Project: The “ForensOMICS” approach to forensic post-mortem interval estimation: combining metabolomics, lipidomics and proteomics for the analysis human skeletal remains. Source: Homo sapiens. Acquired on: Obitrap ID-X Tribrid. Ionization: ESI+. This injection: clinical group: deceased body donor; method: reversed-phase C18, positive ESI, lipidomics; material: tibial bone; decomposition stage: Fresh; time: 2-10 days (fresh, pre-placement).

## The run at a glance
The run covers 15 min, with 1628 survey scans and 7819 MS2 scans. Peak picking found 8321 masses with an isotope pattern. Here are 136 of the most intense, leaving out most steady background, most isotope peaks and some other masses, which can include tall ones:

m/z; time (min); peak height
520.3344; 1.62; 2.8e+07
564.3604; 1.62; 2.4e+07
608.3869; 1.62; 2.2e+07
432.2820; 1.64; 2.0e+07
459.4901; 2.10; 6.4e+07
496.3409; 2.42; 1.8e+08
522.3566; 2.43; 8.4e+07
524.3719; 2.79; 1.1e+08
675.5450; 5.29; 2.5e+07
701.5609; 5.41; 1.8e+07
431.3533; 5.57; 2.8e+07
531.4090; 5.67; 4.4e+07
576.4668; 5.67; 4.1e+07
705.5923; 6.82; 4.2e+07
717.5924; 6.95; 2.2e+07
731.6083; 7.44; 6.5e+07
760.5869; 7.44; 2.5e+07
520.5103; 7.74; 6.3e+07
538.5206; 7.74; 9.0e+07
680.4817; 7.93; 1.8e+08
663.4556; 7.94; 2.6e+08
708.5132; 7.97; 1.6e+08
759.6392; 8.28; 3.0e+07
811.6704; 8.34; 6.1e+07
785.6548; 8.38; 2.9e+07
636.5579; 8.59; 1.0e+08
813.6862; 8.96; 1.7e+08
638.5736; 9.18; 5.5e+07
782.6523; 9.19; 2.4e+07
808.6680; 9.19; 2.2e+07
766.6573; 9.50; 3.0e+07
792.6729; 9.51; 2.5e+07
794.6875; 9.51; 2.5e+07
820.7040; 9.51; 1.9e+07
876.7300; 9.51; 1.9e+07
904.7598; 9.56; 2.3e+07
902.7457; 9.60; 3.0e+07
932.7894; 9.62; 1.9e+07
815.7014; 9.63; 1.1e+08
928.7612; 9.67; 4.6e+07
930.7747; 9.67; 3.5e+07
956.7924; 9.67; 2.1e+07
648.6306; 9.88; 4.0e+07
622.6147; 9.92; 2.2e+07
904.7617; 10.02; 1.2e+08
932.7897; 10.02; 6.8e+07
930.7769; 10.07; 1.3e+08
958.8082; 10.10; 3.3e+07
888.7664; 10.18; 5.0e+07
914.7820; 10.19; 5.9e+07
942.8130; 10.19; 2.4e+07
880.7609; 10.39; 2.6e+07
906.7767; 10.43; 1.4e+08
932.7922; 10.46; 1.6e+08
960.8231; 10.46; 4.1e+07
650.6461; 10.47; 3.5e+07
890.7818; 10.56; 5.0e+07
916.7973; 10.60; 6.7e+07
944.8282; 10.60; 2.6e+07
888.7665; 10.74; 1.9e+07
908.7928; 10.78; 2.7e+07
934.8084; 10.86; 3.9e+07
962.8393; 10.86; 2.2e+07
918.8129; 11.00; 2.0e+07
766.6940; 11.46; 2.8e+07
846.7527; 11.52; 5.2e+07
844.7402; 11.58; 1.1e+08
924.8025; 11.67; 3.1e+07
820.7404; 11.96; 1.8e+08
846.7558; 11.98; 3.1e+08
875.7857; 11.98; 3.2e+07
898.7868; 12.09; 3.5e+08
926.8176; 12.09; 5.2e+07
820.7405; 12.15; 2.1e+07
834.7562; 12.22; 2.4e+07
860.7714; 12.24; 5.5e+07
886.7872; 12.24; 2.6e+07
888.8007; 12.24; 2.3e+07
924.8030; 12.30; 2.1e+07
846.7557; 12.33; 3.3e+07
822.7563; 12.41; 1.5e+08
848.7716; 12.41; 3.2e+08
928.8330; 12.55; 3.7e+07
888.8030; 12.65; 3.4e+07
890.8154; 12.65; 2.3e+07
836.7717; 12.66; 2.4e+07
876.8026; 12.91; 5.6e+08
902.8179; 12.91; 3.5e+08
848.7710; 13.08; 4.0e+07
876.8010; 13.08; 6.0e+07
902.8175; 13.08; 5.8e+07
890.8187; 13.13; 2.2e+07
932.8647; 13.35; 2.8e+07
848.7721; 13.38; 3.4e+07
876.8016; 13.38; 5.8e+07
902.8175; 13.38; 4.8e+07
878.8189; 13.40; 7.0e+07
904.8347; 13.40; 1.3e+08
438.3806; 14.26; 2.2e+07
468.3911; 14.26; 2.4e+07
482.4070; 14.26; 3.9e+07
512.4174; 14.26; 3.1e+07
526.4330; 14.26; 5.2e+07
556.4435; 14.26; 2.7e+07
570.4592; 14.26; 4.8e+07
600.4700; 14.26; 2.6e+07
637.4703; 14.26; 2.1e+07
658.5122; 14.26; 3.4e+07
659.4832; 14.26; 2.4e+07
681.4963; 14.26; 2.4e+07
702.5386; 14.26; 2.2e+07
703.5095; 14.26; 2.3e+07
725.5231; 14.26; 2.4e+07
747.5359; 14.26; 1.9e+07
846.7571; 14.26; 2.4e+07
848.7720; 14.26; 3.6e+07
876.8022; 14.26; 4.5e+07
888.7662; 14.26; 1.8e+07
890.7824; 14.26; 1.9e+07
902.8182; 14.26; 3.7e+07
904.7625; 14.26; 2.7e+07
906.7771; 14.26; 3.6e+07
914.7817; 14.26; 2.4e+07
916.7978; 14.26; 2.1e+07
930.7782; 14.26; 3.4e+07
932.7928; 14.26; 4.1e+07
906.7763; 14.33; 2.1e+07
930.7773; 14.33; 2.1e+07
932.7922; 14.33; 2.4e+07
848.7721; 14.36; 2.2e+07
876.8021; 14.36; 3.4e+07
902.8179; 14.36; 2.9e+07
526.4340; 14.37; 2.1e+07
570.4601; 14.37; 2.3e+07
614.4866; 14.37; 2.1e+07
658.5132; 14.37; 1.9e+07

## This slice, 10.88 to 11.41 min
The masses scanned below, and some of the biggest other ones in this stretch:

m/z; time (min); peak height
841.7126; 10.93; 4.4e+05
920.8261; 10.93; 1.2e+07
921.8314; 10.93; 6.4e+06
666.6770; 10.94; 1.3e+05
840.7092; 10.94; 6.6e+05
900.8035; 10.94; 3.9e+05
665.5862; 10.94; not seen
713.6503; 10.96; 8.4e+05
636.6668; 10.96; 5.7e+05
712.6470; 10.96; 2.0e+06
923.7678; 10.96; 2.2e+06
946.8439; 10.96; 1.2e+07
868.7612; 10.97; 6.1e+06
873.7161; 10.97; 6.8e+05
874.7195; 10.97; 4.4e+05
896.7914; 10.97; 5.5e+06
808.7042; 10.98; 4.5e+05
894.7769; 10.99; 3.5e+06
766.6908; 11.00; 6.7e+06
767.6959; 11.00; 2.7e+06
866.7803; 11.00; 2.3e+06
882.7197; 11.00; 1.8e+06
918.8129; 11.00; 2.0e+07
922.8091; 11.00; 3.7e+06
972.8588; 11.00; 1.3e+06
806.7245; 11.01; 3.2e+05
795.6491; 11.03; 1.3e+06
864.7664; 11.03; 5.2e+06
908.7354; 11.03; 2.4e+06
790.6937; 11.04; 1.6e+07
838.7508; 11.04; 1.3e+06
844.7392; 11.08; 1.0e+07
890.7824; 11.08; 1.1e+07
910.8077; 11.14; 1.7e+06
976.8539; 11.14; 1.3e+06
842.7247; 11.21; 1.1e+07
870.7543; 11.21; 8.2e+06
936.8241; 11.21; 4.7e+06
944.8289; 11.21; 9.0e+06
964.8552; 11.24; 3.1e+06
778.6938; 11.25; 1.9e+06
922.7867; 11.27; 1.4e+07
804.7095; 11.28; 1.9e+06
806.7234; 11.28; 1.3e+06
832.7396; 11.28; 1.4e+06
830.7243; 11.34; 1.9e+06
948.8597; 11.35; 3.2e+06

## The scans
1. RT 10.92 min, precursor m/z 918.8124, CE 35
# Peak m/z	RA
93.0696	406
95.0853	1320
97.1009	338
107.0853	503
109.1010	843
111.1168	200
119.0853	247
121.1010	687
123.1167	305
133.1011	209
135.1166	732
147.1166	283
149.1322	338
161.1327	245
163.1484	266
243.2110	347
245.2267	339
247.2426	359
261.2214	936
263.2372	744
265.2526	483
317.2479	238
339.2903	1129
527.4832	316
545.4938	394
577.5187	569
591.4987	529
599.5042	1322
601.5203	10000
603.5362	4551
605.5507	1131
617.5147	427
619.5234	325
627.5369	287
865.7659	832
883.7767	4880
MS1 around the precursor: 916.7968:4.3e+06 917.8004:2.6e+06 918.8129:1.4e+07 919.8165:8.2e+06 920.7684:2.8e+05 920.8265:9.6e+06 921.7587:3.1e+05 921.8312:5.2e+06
Likely formula C57H104O7 ([M+NH4]+, ion C57H108NO7+). Confidence 0.95. Likely class: Glycerolipids.
Peak assignments:
- 93.0696 C7H9+
- 95.0853 C7H11+
- 107.0853 C8H11+
- 109.1010 C8H13+
- 121.1010 C9H13+
- 135.1166 C10H15+
- 261.2214 C18H29O+
- 263.2372 C18H31O+
- 265.2526 C18H33O+
- 339.2903 C21H39O3+
- 577.5187 C37H69O4+
- 591.4987 C37H67O5+
- 601.5203 C39H69O4+
- 603.5362 C39H71O4+
- 605.5507 C39H73O4+
- 617.5147 C39H69O5+
- 865.7659 C57H101O5+ (loss of 2 H2O + NH3)
- 883.7767 C57H103O6+ (loss of H2O + NH3)

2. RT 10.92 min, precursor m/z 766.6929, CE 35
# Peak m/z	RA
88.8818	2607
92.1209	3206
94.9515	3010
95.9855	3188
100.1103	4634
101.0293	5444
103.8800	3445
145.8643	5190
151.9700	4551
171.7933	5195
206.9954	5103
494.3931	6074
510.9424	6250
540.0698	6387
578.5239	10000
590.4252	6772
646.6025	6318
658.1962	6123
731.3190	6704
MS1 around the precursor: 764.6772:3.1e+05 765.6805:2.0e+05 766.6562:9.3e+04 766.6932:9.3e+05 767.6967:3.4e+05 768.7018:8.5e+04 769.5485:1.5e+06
Tentative composition C47H92NO6+. This scan alone may not settle the call. Some main peaks are unassigned, so the spectrum may be mixed.

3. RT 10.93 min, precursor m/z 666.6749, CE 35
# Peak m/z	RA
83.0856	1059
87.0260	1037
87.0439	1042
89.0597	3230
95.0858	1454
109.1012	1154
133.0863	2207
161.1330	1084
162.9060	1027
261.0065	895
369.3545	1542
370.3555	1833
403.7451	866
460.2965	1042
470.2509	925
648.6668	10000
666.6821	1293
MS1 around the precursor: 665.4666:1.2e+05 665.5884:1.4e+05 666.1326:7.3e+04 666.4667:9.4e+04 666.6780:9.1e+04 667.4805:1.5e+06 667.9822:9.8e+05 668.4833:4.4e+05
Likely formula C43H87NO3 ([M+H]+, ion C43H88NO3+). Confidence 0.88. Likely class: Sphingolipids. The spectrum may be mixed.
Peak assignments:
- 83.0856 C6H11+
- 87.0439 C4H7O2+
- 95.0858 C7H11+
- 109.1012 C8H13+
- 161.1330 C12H17+
- 648.6668 C43H86NO2+ (loss of H2O)
- 666.6821 precursor

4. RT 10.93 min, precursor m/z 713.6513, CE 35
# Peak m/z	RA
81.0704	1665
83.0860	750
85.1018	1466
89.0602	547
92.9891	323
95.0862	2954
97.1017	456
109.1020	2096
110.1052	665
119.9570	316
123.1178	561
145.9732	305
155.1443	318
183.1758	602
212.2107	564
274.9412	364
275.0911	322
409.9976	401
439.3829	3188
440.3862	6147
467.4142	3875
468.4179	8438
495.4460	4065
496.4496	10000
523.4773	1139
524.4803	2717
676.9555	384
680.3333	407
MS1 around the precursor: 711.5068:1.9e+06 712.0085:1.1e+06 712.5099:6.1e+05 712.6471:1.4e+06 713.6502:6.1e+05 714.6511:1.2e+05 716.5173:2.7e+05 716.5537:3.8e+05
Tentative composition C43H86NO6+.

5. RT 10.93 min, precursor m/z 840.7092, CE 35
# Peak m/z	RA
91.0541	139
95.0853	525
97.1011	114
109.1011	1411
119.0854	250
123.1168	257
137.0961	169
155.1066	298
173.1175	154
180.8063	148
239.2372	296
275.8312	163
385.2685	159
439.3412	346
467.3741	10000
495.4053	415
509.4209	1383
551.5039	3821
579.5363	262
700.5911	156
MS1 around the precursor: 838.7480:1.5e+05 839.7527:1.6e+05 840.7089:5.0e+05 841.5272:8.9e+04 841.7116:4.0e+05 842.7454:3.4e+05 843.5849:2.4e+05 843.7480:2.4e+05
Tentative composition C53H94NO6+.
Peak assignments:
- 95.0853 C7H11+
- 109.1011 C8H13+
- 467.3741 C28H51O5+
- 495.4053 C30H55O5+
- 509.4209 C31H57O5+
- 551.5039 C35H67O4+

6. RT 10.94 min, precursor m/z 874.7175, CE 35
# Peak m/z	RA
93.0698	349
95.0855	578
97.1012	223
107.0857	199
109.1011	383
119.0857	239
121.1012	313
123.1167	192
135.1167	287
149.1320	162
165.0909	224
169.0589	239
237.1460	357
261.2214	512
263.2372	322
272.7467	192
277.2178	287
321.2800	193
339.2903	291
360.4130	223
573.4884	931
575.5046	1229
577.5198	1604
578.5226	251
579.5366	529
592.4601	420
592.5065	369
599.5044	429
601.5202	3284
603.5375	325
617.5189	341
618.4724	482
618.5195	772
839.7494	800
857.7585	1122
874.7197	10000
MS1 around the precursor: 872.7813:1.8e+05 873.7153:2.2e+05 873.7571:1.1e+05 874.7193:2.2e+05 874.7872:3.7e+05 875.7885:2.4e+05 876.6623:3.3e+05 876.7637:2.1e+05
Small ions: 135.1167 C10H15+, 123.1167 C9H15+, 121.1012 C9H13+, 119.0857 C9H11+, 109.1011 C8H13+, 107.0857 C8H11+, 97.1012 C7H13+, 95.0855 C7H11+, 93.0698 C7H9+. Formula: undetermined. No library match. The spectrum may be mixed.

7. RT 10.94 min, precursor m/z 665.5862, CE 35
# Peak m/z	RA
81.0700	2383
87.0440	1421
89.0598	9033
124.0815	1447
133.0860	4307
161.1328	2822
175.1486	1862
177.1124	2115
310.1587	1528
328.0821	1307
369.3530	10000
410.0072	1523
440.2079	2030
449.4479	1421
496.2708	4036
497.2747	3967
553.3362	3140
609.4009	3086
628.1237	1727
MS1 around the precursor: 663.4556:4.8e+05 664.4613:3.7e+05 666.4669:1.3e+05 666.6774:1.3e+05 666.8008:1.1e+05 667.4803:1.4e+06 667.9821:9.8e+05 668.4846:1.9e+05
Tentative composition C45H77O3+. This scan alone may not settle the call. Confidence 0.72.
Peak assignments:
- 81.0700 C6H9+
- 87.0440 C4H7O2+
- 161.1328 C12H17+
- 175.1486 C13H19+
- 369.3530 C27H45+

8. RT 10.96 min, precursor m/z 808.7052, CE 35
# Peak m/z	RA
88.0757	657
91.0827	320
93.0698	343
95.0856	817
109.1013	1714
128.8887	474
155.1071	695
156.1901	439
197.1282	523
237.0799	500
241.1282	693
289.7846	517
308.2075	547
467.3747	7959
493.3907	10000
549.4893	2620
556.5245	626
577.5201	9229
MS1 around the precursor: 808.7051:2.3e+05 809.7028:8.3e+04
Tentative composition C49H94NO7+.
Peak assignments:
- 95.0856 C7H11+
- 109.1013 C8H13+
- 155.1071 C9H15O2+
- 241.1282 C9H21O7+
- 308.2075 C14H30NO6+
- 467.3747 C28H51O5+
- 493.3907 C30H53O5+
- 549.4893 C35H65O4+
- 577.5201 C37H69O4+

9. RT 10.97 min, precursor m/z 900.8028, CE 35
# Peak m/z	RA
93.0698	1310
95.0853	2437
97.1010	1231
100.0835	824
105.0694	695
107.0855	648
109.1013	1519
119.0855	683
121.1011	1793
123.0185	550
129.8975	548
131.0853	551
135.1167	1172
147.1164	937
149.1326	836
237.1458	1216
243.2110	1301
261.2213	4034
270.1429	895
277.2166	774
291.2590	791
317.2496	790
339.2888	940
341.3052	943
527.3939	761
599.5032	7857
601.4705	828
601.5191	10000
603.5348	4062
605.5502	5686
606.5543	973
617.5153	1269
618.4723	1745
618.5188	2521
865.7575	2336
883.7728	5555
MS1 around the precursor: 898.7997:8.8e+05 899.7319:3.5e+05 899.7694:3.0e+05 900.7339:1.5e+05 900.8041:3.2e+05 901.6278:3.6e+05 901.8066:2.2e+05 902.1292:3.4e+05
Lipid: TG 54:4 (C57H102O6, [M+NH4]+). Only the total of carbons and double bonds is known.
Peak assignments:
- 93.0698 C7H9+
- 95.0853 C7H11+
- 97.1010 C7H13+
- 105.0694 C8H9+
- 107.0855 C8H11+
- 109.1013 C8H13+
- 119.0855 C9H11+
- 121.1011 C9H13+
- 131.0853 C10H11+
- 135.1167 C10H15+
- 147.1164 C11H15+
- 149.1326 C11H17+
- 243.2110 C18H27+
- 261.2213 C18H29O+
- 277.2166 C18H29O2+
- 339.2888 C21H39O3+
- 341.3052 C21H41O3+
- 599.5032 C39H67O4+
- 601.5191 C39H69O4+
- 603.5348 C39H71O4+
- 605.5502 C39H73O4+
- 617.5153 C39H69O5+
- 618.4723 C37H64NO6+
- 883.7728 C57H103O6+ (loss of NH3)

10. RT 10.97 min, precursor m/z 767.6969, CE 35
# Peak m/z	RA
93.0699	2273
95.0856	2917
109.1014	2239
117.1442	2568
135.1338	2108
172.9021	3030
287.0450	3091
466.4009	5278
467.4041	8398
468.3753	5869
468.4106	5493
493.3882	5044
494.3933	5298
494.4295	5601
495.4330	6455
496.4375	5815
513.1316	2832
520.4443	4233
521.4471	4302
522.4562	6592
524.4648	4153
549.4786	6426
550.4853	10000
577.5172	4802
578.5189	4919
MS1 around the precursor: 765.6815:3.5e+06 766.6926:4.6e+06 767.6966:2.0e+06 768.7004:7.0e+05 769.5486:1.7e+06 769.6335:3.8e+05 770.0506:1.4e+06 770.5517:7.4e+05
Tentative composition C47H92NO6+. What was isolated is the M+1 isotope of that ion.

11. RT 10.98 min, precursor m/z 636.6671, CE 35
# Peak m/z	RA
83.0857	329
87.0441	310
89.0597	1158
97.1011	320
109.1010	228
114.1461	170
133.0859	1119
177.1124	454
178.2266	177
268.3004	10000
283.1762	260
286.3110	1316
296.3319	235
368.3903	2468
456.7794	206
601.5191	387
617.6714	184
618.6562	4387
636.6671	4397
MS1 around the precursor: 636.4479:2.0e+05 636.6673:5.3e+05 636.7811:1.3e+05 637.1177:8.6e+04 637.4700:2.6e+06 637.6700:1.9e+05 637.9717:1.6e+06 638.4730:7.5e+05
Tentatively N-[(2S,3R)-3-hydroxyoctadecan-2-yl]tetracosanamide, CCCCCCCCCCCCCCCCCCCCCCCC(=O)NC(C)C(O)CCCCCCCCCCCCCCC or a related isomer (C42H85NO2, [M+H]+). Confidence 0.51.
Peak assignments:
- 268.3004 C18H38N+
- 286.3110 C18H40NO+
- 368.3903 C24H50NO+
- 618.6562 C42H84NO+ (loss of H2O)
- 636.6671 precursor

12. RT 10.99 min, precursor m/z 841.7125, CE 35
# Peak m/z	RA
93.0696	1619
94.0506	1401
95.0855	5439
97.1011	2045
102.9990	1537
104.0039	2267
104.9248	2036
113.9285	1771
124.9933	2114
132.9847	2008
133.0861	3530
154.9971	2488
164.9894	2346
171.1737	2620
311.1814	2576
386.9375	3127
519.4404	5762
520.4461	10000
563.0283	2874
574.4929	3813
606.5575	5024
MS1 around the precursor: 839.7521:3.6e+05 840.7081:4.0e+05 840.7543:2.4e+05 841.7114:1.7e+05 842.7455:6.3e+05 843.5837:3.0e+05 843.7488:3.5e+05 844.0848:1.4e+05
Tentative composition C53H94NO6+. What was isolated is the M+1 isotope of that ion.

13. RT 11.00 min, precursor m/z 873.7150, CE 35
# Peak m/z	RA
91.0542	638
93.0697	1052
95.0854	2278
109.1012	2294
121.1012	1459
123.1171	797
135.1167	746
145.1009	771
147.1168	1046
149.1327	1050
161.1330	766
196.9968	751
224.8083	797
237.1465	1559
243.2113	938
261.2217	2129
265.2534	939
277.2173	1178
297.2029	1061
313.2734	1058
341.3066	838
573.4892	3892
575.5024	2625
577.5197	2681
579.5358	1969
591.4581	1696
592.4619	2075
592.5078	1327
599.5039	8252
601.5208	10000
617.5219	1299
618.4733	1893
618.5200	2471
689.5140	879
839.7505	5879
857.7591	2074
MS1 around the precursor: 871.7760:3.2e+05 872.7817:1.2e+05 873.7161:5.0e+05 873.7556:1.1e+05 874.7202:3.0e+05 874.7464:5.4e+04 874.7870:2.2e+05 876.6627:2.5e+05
Small ions: 161.1330 C12H17+, 149.1327 C11H17+, 147.1168 C11H15+, 145.1009 C11H13+, 135.1167 C10H15+, 123.1171 C9H15+, 121.1012 C9H13+, 109.1012 C8H13+, 95.0854 C7H11+, 93.0697 C7H9+, 91.0542 C7H7+. Formula: undetermined. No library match.

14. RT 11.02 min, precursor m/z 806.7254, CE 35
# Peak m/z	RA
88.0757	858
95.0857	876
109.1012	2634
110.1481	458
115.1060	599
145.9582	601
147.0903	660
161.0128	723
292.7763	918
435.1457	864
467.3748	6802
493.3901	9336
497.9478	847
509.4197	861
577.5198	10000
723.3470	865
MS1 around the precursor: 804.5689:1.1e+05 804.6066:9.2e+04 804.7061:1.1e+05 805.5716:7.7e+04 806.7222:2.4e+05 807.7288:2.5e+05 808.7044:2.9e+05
Likely formula C50H92O6 ([M+NH4]+, ion C50H96NO6+). Confidence 0.93. Likely class: Glycerolipids.
Peak assignments:
- 95.0857 C7H11+
- 109.1012 C8H13+
- 467.3748 C28H51O5+
- 493.3901 C30H53O5+
- 509.4197 C31H57O5+
- 577.5198 C37H69O4+

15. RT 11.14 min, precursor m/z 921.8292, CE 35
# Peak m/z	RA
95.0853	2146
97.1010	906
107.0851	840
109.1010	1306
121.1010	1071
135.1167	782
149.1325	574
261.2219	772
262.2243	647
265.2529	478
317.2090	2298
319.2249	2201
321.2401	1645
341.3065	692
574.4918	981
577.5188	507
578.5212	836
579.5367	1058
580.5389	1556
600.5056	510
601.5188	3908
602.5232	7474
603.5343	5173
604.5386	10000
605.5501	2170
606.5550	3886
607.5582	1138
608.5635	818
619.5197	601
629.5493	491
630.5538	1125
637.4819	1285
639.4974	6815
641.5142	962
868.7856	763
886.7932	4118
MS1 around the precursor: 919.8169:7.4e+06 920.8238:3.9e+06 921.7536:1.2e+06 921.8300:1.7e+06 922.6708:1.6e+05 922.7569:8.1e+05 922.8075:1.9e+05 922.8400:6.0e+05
Tentative composition C57H110NO7+. What was isolated is the M+1 isotope of that ion.

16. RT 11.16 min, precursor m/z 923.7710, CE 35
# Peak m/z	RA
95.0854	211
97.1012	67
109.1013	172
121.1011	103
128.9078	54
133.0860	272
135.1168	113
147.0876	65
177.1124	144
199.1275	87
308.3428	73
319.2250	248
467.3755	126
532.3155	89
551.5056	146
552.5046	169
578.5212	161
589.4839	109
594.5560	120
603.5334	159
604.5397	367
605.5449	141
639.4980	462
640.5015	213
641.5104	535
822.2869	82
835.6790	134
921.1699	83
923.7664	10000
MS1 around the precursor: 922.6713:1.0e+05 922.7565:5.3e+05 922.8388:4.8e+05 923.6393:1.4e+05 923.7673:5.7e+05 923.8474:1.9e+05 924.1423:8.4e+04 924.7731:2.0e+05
This mass peaks at the same time as that of scan 1, and together they fit one molecule, C57H104O7, as [M+NH4]+ there and [M+Na]+ here. The ion is then C57H104NaO7+.
Peak assignments:
- 95.0854 C7H11+
- 97.1012 C7H13+
- 109.1013 C8H13+
- 121.1011 C9H13+
- 135.1168 C10H15+
- 319.2250 C18H32NaO3+
- 551.5056 C35H67O4+
- 589.4839 C37H65O5+
- 639.4980 C39H68NaO5+
- 641.5104 C39H70NaO5+
- 835.6790 C52H92NaO6+ (loss of C5H12O)
- 923.7664 precursor

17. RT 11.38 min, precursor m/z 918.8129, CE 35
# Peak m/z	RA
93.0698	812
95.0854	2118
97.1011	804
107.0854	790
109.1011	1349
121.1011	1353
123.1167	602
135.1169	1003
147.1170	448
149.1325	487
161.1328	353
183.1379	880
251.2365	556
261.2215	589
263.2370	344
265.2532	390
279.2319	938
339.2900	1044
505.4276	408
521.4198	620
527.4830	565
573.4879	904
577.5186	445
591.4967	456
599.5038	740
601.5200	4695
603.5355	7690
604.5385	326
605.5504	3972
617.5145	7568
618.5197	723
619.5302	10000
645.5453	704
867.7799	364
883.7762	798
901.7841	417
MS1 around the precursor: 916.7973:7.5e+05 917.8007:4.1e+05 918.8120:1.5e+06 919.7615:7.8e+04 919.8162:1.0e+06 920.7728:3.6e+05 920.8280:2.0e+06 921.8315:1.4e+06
Ion formula C57H108NO7+; adduct and structure open. Confidence 0.98. Likely class: Glycerolipids.
Peak assignments:
- 93.0698 C7H9+
- 95.0854 C7H11+
- 97.1011 C7H13+
- 107.0854 C8H11+
- 109.1011 C8H13+
- 121.1011 C9H13+
- 123.1167 C9H15+
- 135.1169 C10H15+
- 147.1170 C11H15+
- 149.1325 C11H17+
- 183.1379 C11H19O2+
- 251.2365 C17H31O+
- 261.2215 C18H29O+
- 279.2319 C18H31O2+
- 339.2900 C21H39O3+
- 521.4198 C32H57O5+
- 527.4830 C36H63O2+
- 573.4879 C37H65O4+
- 577.5186 C37H69O4+
- 591.4967 C37H67O5+
- 601.5200 C39H69O4+
- 603.5355 C39H71O4+
- 605.5504 C39H73O4+
- 617.5145 C39H69O5+
- 619.5302 C39H71O5+
- 645.5453 C41H73O5+
- 883.7762 C57H103O6+ (loss of H2O + NH3)
- 901.7841 C57H105O7+ (loss of NH3)

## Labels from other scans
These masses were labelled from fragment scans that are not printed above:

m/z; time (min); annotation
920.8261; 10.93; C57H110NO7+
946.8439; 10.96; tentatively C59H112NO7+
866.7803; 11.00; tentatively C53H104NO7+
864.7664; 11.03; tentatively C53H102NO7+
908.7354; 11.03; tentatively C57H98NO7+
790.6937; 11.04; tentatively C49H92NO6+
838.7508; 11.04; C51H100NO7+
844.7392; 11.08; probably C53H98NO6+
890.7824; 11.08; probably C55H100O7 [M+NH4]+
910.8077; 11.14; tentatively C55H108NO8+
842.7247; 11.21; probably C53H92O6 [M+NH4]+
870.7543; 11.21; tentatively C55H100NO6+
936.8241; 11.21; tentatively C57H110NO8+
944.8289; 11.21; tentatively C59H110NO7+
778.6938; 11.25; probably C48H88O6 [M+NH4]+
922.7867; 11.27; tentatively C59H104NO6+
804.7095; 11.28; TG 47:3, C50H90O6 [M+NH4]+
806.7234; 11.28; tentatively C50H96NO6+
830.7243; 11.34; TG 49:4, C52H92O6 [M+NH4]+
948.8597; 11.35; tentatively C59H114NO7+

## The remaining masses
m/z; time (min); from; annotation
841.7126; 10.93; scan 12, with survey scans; probably an isotope peak of 840.7092
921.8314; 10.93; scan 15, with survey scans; probably an isotope peak of 920.8261
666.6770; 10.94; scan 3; probably C43H87NO3 [M+H]+ (the spectrum may be mixed)
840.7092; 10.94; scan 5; tentatively C53H94NO6+
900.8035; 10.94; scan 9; TG 54:4, C57H102O6 [M+NH4]+
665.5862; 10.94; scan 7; tentatively C45H77O3+ (not in the survey scan, so doubtful)
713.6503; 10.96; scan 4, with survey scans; probably an isotope peak of 712.6470
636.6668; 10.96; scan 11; tentatively N-[(2S,3R)-3-hydroxyoctadecan-2-yl]tetracosanamide or an isomer, C42H85NO2 [M+H]+
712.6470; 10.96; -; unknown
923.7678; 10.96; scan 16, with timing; probably [M+Na]+ of the molecule that gives 918.8129 (C57H104O7)
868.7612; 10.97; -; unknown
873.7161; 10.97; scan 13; unknown
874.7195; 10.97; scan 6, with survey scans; probably an isotope peak of 873.7161
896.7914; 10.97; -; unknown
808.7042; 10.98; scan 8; tentatively C49H94NO7+
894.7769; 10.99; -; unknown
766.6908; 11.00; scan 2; tentatively C47H92NO6+ (the spectrum may be mixed)
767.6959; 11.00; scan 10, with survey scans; probably an isotope peak of 766.6908
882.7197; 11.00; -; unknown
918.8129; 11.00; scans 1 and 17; probably C57H104O7 [M+NH4]+
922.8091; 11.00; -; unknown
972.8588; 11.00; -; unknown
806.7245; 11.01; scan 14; probably C50H92O6 [M+NH4]+
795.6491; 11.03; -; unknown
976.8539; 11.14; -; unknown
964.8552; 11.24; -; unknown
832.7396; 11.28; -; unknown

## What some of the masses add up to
- At 11.00 min, 2 masses probably come from one molecule, C57H104O7: 918.8129 [M+NH4]+ and 923.7678 [M+Na]+.